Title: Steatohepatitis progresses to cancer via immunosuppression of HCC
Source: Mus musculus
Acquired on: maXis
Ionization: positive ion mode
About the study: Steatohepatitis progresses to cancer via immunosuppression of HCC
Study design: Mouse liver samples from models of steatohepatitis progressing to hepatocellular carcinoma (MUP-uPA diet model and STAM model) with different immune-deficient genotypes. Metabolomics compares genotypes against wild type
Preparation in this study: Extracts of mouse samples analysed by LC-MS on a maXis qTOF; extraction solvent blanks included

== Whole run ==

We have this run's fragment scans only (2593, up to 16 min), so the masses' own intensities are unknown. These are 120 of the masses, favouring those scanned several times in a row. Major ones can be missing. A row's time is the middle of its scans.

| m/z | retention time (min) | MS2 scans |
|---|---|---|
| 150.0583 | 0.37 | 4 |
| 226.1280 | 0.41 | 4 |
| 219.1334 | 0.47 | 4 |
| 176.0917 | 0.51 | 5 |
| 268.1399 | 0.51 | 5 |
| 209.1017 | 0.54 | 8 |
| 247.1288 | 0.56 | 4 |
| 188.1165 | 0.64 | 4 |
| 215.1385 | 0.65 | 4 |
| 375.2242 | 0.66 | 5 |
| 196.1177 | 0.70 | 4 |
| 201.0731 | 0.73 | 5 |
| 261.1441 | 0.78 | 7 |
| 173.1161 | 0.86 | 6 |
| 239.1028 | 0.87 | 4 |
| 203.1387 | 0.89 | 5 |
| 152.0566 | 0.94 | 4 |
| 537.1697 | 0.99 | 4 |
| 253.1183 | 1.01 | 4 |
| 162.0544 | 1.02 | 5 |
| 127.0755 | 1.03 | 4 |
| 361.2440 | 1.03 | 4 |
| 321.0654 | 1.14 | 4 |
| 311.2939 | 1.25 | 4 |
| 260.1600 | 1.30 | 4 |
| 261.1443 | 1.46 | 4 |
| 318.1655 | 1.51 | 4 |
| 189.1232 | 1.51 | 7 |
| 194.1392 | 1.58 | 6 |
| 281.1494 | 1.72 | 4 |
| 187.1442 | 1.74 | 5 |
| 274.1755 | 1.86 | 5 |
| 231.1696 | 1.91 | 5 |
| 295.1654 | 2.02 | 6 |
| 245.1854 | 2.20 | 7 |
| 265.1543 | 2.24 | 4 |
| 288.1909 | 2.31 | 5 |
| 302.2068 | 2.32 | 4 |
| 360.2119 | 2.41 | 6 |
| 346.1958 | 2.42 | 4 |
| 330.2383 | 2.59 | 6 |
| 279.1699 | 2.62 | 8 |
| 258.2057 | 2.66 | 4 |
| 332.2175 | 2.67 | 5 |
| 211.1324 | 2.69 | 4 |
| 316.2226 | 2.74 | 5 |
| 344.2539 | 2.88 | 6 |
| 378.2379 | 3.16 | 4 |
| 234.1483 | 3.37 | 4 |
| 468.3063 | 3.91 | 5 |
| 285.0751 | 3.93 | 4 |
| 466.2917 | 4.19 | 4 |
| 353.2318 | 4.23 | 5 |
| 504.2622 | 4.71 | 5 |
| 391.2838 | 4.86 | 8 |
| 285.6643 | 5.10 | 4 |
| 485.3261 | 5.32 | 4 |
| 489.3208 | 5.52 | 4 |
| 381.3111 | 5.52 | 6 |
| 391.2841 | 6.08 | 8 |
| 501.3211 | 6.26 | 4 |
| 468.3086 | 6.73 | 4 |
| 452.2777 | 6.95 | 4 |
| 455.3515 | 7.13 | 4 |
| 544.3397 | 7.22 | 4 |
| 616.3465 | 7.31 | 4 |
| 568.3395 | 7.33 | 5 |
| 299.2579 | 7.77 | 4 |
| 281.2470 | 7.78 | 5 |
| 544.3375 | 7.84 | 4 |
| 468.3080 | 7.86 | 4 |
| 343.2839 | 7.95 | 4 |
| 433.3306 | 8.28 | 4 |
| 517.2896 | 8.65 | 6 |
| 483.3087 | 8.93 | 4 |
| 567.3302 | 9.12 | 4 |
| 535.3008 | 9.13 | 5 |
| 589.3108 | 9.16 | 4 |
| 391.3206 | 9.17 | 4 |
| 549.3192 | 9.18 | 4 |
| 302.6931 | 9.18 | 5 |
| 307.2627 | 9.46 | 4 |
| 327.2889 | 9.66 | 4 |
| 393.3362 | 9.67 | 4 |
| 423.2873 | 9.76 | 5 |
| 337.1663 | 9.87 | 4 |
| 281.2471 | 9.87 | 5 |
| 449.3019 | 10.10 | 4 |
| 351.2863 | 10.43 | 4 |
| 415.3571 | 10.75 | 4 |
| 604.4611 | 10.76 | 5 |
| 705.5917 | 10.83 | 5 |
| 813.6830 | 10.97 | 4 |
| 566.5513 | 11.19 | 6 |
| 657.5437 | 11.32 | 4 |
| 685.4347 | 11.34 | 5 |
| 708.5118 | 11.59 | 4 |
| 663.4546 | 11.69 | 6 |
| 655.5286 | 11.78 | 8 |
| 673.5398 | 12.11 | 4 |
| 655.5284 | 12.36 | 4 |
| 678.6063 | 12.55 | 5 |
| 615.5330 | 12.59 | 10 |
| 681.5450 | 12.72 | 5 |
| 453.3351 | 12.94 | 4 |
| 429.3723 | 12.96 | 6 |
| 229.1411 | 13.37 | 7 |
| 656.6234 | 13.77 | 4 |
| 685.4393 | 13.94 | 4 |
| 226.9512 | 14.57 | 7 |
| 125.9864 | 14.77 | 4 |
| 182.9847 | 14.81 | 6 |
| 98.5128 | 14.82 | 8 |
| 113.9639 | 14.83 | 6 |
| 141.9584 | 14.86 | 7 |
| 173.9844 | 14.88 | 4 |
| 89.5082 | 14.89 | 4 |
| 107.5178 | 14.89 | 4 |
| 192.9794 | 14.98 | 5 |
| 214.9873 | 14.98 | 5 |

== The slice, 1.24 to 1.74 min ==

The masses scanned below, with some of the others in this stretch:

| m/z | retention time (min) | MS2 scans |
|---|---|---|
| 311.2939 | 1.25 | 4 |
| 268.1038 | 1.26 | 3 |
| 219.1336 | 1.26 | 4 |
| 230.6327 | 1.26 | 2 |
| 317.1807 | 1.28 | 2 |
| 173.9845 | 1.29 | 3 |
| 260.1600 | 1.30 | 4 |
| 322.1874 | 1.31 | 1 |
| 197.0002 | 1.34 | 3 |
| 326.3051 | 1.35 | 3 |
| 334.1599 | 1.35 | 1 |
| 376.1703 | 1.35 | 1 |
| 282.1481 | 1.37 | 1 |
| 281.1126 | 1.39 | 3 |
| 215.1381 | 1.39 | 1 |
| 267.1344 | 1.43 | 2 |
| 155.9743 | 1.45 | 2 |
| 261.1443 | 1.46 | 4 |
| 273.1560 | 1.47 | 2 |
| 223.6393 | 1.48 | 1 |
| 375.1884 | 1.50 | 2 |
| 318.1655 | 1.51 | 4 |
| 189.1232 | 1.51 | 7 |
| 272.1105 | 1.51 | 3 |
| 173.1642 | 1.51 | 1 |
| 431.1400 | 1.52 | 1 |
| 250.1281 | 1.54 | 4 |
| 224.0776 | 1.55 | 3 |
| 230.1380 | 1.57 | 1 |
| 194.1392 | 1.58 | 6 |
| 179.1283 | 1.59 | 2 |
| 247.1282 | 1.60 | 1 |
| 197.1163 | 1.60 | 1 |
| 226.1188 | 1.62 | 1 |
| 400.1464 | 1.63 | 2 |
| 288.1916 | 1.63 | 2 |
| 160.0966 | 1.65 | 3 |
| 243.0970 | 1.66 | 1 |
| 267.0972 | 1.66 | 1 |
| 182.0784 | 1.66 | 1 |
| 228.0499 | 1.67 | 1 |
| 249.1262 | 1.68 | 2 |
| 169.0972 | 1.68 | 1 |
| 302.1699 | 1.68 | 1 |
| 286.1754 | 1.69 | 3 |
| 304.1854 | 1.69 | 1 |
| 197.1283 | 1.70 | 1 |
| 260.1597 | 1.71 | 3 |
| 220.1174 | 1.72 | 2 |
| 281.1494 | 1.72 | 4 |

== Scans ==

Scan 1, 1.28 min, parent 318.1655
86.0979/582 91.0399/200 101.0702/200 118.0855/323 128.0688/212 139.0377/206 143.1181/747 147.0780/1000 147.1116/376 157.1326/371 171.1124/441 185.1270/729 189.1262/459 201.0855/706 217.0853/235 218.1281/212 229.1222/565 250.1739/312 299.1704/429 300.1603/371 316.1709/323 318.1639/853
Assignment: Composition C13H24N3O6+; not identified further. This scan alone may not settle the call.

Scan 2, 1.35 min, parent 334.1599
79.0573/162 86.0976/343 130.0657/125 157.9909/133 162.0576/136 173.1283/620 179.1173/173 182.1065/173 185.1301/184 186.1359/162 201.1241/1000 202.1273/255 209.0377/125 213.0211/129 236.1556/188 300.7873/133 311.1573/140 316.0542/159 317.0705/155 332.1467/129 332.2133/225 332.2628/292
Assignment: Low-mass fragments fit 173.1283 C8H17N2O2+, 130.0657 C9H8N+. No confident formula. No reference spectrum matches.

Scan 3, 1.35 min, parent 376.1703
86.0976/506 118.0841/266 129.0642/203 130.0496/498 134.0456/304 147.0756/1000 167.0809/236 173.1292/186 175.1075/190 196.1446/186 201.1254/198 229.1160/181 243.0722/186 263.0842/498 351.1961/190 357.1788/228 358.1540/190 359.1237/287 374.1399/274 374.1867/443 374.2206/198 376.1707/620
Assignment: Low-mass fragments fit 147.0756 C5H11N2O3+, 130.0496 C5H8NO3+. No confident formula. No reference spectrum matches.

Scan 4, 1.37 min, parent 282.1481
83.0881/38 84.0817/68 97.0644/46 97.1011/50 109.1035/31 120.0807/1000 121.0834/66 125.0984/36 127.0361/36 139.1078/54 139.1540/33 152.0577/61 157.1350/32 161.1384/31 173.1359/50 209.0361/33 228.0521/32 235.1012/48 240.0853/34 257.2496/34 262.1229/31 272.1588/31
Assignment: Ion formula probably C18H20NO2+.
Peak assignments:
- 84.0817 C5H10N+
- 97.0644 C6H9O+
- 97.1011 C7H13+
- 120.0807 C8H10N+

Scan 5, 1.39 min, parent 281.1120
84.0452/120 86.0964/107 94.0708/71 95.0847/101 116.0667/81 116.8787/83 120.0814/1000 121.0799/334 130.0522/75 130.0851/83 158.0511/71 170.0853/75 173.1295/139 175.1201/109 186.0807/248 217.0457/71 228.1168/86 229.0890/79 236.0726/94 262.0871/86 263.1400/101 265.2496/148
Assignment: Ion formula probably C13H17N2O5+. This scan alone may not settle the call.
Candidates for C13H16N2O5 [M+H]+, with the chance of each:
- H-phe-asp-oh, NC(Cc1ccccc1)C(=O)NC(CC(=O)O)C(=O)O, p=28%
- Asp-Phe, NC(CC(=O)O)C(=O)NC(Cc1ccccc1)C(=O)O, p=5%
- something else, p=67%
Peak assignments:
- 84.0452 C4H6NO+
- 86.0964 C5H12N+
- 95.0847 C7H11+
- 120.0814 C8H10N+

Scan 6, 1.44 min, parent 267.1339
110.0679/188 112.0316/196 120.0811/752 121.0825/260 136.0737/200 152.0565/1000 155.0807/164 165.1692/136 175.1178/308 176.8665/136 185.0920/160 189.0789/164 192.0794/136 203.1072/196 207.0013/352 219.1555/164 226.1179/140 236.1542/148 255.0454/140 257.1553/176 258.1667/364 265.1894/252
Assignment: Low-mass fragments fit 120.0811 C8H10N+. No confident formula. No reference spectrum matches.

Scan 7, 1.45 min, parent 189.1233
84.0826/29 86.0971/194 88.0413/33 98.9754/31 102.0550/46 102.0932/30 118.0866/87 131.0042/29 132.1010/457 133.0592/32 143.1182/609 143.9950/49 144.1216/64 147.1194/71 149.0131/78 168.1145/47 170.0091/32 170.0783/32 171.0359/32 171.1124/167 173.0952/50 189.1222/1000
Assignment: C8H17N2O3+; most likely C8H16N2O3 as [M+H]+. No structure assigned. Likely class: Carboxylic acids and derivatives.
Candidates for C8H16N2O3 [M+H]+, with the chance of each:
- Gly-Ile, CCC(C)C(NC(=O)CN)C(=O)O, p=17%
- something else, p=83%
Peak assignments:
- 86.0971 C5H12N+
- 102.0550 C4H8NO2+
- 118.0866 C5H12NO2+
- 132.1010 C6H14NO2+
- 143.1182 C7H15N2O+
- 171.1124 C8H15N2O2+
- 189.1222 C8H17N2O3+ precursor

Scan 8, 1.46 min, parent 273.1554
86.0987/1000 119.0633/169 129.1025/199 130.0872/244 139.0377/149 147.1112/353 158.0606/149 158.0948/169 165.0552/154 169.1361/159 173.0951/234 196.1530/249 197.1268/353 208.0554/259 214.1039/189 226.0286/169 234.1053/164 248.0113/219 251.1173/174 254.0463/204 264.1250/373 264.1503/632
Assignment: Low-mass fragments fit 129.1025 C6H13N2O+. No confident formula. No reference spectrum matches.

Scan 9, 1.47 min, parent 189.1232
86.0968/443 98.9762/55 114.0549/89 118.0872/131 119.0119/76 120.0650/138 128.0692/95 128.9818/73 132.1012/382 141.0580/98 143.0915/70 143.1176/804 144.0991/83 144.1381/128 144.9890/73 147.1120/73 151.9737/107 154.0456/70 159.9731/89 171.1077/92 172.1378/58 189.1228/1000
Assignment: C8H17N2O3+; most likely C8H16N2O3 as [M+H]+. No structure assigned.
Candidates for C8H16N2O3 [M+H]+, with the chance of each:
- Gly-Leu, CC(C)CC(NC(=O)CN)C(=O)O, p=39%
- Gly-Ile, CCC(C)C(NC(=O)CN)C(=O)O, p=36%
- H-Gly-NLE-OH, CCCCC(NC(=O)CN)C(=O)O, p=3%
- something else, p=22%
Peak assignments:
- 86.0968 C5H12N+
- 114.0549 C5H8NO2+
- 120.0650 C4H10NO3+
- 132.1012 C6H14NO2+
- 143.1176 C7H15N2O+
- 147.1120 C6H15N2O2+
- 189.1228 C8H17N2O3+ precursor

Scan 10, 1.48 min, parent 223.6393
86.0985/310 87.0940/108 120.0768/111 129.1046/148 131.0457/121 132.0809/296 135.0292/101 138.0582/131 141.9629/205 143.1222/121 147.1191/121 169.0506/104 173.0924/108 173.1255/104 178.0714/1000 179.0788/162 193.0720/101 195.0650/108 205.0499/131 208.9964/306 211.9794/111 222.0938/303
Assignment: No confident formula. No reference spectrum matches.

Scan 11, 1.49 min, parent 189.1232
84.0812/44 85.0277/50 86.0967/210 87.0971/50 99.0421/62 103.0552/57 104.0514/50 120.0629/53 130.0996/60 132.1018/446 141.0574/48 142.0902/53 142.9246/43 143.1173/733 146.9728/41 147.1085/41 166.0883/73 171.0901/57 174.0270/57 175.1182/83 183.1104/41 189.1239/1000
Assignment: C8H17N2O3+; most likely C8H16N2O3 as [M+H]+. No structure assigned.
Candidates for C8H16N2O3 [M+H]+, with the chance of each:
- Gly-Leu, CC(C)CC(NC(=O)CN)C(=O)O, p=26%
- Gly-Ile, CCC(C)C(NC(=O)CN)C(=O)O, p=8%
- something else, p=66%
Peak assignments:
- 84.0812 C5H10N+
- 85.0277 C4H5O2+
- 86.0967 C5H12N+
- 132.1018 C6H14NO2+
- 143.1173 C7H15N2O+
- 189.1239 C8H17N2O3+ precursor

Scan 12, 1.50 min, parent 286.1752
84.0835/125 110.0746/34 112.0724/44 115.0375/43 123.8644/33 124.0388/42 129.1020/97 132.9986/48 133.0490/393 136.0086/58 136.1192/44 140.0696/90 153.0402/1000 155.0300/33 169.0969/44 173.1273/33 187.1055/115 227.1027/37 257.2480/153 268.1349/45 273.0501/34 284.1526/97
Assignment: Ion formula probably C13H24N3O4+. This scan alone may not settle the call. Much of the strong signal is not assigned to this ion.

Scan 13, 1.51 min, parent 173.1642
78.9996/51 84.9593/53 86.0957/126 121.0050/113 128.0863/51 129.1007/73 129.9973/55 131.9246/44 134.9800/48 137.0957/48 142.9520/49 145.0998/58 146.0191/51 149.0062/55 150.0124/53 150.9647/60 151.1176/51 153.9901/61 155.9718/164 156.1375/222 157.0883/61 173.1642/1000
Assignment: Ion formula probably C9H21N2O+. This scan alone may not settle the call.

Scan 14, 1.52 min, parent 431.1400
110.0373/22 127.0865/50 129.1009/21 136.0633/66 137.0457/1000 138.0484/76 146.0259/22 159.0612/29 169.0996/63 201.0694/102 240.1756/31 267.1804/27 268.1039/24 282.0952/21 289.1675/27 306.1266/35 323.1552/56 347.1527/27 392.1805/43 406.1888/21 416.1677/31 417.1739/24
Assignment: C16H23N4O10+; most likely C16H22N4O10 as [M+H]+. No structure assigned. This scan alone may not settle the call.
Peak assignments:
- 127.0865 C6H11N2O+
- 137.0457 C5H5N4O+

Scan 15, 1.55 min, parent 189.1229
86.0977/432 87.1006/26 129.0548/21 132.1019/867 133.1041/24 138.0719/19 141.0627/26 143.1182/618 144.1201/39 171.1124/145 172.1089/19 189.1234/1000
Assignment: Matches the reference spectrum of Gly-Leu. Formula C8H16N2O3, ion [M+H]+, structure CC(C)CC(NC(=O)CN)C(=O)O. A positional isomer or stereoisomer could give the same spectrum.
Peak assignments:
- 132.1019 C6H14NO2+
- 143.1182 C7H15N2O+
- 171.1124 C8H15N2O2+
- 189.1234 C8H17N2O3+ precursor

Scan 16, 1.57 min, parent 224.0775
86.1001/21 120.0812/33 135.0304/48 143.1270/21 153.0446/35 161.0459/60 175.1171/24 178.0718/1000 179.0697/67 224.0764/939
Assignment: C8H10N5O3+; most likely C8H9N5O3 as [M+H]+. No structure assigned.
Candidates for C8H9N5O3 [M+H]+, with the chance of each:
- 2-[(6-oxo-1,7-dihydropurin-2-yl)amino]propanoic acid, CC(Nc1nc2nc[nH]c2c(=O)[nH]1)C(=O)O, p=46%
- something else, p=54%
Peak assignments:
- 135.0304 C5H3N4O+
- 161.0459 C7H5N4O+
- 178.0718 C7H8N5O+
- 224.0764 C8H10N5O3+ precursor

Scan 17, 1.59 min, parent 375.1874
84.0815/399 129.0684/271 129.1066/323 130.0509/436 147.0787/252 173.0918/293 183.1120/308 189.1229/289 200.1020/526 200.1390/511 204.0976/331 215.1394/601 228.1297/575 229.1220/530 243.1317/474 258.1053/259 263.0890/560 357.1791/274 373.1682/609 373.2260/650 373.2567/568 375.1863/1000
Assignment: Ion formula probably C15H27N4O7+. This scan alone may not settle the call.

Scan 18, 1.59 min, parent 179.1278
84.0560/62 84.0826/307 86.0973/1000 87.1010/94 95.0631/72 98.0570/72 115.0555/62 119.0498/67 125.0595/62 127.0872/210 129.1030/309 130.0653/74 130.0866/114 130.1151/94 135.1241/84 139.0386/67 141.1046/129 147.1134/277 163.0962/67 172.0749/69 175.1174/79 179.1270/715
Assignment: No confident formula. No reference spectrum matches.

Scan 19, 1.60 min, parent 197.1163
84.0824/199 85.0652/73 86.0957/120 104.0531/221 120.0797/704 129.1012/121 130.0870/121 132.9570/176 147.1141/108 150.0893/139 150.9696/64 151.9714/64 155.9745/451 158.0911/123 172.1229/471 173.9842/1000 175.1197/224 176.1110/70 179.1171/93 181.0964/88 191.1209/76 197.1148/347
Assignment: Low-mass fragments fit 86.0957 C5H12N+, 85.0652 C5H9O+. No confident formula. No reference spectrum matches.

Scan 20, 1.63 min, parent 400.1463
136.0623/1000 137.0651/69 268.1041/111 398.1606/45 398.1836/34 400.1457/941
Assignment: [M+H]+ of C15H21N5O8; a weak lead is Nc1ncnc2c1ncn2C1OC(COC2OC(CO)C(O)C2O)C(O)C1O or something close to it. Likely class: Purine nucleosides.
Candidates for C15H21N5O8 [M+H]+, with the chance of each:
- Nc1ncnc2c1ncn2C1OC(COC2OC(CO)C(O)C2O)C(O)C1O, p=34%
- Nc1ncnc2c1ncn2C1OC(CO)C(OC2OC(CO)C(O)C2O)C1O, p=18%
- Nc1ncnc2c1ncn2C1OC(CO)C(O)C1OC1OC(CO)C(O)C1O, p=11%
- Nc1ncnc2c1ncn2C1OC(COC2OCC(O)C(O)C2O)C(O)C1O, p=4%
- OCC1OC(Nc2ncnc3c2ncn3C2OC(CO)C(O)C2O)C(O)C1O, p=4%
- something else, p=29%
Peak assignments:
- 136.0623 C5H6N5+
- 268.1041 C10H14N5O4+
- 400.1457 C15H22N5O8+ precursor

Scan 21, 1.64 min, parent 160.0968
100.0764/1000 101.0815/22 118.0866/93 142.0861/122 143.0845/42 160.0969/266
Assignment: C7H14NO3+; most likely C7H13NO3 as [M+H]+. No structure assigned.
Candidates for C7H13NO3 [M+H]+, with the chance of each:
- C2:0 N-Acyl 5-aminovaleric acid, CC(=O)NCCCCC(=O)O, p=35%
- something else, p=65%
Peak assignments:
- 100.0764 C5H10NO+
- 118.0866 C5H12NO2+
- 142.0861 C7H12NO2+
- 160.0969 C7H14NO3+ precursor

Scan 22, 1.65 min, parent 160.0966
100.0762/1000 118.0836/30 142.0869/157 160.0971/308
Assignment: C7H14NO3+; most likely C7H13NO3 as [M+H]+. No structure assigned.
Candidates for C7H13NO3 [M+H]+, with the chance of each:
- C2:0 N-Acyl 5-aminovaleric acid, CC(=O)NCCCCC(=O)O, p=36%
- something else, p=64%
Peak assignments:
- 100.0762 C5H10NO+
- 142.0869 C7H12NO2+
- 160.0971 C7H14NO3+ precursor

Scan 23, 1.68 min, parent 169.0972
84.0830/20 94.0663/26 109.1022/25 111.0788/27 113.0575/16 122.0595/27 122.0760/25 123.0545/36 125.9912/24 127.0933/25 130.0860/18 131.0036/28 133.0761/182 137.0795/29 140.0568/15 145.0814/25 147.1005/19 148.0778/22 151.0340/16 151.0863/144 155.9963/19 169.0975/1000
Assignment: C8H13N2O2+; most likely C8H12N2O2 as [M+H]+. No structure assigned.
Peak assignments:
- 122.0595 C7H8NO+
- 123.0545 C6H7N2O+
- 130.0860 C6H12NO2+
- 133.0761 C8H9N2+
- 151.0863 C8H11N2O+
- 169.0975 C8H13N2O2+ precursor

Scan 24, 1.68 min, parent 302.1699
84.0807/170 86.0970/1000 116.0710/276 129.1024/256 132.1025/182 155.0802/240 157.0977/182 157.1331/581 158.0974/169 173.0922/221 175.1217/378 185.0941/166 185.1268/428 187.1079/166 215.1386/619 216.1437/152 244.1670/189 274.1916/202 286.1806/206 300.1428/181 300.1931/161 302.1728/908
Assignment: Low-mass fragments fit 173.0922 C7H13N2O3+, 132.1025 C6H14NO2+, 129.1024 C6H13N2O+, 116.0710 C5H10NO2+, 86.0970 C5H12N+, 84.0807 C5H10N+. No confident formula. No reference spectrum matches.

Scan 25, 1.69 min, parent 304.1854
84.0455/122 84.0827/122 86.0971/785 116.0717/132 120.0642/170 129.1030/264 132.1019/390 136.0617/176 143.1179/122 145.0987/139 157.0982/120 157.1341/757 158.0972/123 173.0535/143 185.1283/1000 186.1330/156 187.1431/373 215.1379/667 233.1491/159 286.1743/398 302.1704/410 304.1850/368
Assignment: C13H26N3O5+; most likely C13H25N3O5 as [M+H]+. No structure assigned.
Peak assignments:
- 86.0971 C5H12N+
- 129.1030 C6H13N2O+
- 132.1019 C6H14NO2+
- 143.1179 C7H15N2O+
- 157.1341 C8H17N2O+
- 158.0972 C11H12N+
- 185.1283 C9H17N2O2+
- 187.1431 C9H19N2O2+
- 215.1379 C10H19N2O3+
- 233.1491 C10H21N2O4+
- 304.1850 C13H26N3O5+ precursor

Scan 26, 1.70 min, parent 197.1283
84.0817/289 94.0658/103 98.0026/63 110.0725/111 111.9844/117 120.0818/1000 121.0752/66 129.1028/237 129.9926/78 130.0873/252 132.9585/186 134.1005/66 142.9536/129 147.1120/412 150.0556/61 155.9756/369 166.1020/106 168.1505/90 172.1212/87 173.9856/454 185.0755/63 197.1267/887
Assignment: Low-mass fragments fit 129.1028 C6H13N2O+, 94.0658 C6H8N+. No confident formula. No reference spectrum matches.

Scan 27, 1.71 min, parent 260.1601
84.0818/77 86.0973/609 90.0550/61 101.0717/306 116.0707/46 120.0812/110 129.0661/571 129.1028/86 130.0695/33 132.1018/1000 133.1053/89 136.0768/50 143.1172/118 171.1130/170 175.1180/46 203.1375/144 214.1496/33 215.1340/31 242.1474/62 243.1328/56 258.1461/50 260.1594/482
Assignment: C11H22N3O4+; most likely C11H21N3O4 as [M+H]+. No structure assigned.
Peak assignments:
- 86.0973 C5H12N+
- 90.0550 C3H8NO2+
- 101.0717 C4H9N2O+
- 116.0707 C5H10NO2+
- 120.0812 C8H10N+
- 129.0661 C5H9N2O2+
- 129.1028 C6H13N2O+
- 132.1018 C6H14NO2+
- 143.1172 C7H15N2O+
- 171.1130 C8H15N2O2+
- 243.1328 C11H19N2O4+
- 260.1594 C11H22N3O4+ precursor

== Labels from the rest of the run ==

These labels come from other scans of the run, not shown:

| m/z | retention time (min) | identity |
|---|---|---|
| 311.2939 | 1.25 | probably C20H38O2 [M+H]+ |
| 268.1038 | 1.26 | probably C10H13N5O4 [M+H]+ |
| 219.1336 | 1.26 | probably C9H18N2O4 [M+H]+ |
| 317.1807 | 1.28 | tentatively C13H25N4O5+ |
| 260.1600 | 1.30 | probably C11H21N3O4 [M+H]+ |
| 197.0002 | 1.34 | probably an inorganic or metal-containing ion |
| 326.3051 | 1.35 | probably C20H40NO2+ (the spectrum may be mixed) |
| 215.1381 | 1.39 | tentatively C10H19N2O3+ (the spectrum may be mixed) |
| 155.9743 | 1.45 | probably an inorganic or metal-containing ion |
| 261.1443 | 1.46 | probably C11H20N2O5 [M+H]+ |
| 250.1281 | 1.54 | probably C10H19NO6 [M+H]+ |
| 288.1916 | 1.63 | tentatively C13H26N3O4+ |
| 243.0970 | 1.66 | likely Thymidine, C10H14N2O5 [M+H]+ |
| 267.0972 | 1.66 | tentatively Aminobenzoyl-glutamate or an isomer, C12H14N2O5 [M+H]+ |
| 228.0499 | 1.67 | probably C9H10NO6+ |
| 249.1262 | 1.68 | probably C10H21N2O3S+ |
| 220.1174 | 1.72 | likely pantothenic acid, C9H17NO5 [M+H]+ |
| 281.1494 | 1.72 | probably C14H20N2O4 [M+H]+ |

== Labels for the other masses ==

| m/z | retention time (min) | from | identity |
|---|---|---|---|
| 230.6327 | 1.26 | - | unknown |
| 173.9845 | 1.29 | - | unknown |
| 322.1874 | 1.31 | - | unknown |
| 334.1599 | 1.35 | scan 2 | unknown |
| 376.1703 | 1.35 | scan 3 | unknown |
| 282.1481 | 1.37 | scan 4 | tentatively C18H20NO2+ |
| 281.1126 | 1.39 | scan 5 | tentatively C13H17N2O5+ |
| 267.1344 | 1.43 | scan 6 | unknown |
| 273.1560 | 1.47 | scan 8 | unknown |
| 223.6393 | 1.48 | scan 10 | unknown |
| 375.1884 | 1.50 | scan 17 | tentatively C15H27N4O7+ |
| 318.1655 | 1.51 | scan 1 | probably C13H24N3O6+ |
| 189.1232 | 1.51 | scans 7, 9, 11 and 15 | putatively Gly-Leu or an isomer, C8H16N2O3 [M+H]+ |
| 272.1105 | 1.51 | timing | probably [M+Na]+ of the molecule that gives 250.1281 (C10H19NO6) |
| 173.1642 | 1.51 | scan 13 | tentatively C9H21N2O+ |
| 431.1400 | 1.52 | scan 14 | probably C16H22N4O10 [M+H]+ |
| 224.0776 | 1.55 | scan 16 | probably C8H9N5O3 [M+H]+ |
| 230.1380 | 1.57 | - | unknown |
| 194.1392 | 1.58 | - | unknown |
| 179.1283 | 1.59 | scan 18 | unknown |
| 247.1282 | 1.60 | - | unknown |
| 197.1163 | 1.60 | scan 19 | unknown |
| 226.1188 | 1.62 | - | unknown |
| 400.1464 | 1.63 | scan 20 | tentatively Nc1ncnc2c1ncn2C1OC(COC2OC(CO)C(O)C2O)C(O)C1O or an isomer, C15H21N5O8 [M+H]+ |
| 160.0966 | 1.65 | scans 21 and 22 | probably C7H13NO3 [M+H]+ |
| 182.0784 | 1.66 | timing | probably [M+Na]+ of the molecule that gives 160.0966 (C7H13NO3) |
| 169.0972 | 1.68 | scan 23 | probably C8H12N2O2 [M+H]+ |
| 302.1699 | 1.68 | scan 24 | unknown |
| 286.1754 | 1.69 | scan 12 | tentatively C13H24N3O4+ (the spectrum may be mixed) |
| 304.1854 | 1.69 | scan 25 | probably C13H25N3O5 [M+H]+ |
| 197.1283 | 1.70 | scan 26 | unknown |
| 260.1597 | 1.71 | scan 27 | probably C11H21N3O4 [M+H]+ |

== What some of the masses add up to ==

- At 1.54 min, 2 masses probably come from one molecule, C10H19NO6: 250.1281 [M+H]+ and 272.1105 [M+Na]+.
- At 1.65 min, 2 masses probably come from one molecule, C7H13NO3: 160.0966 [M+H]+ and 182.0784 [M+Na]+.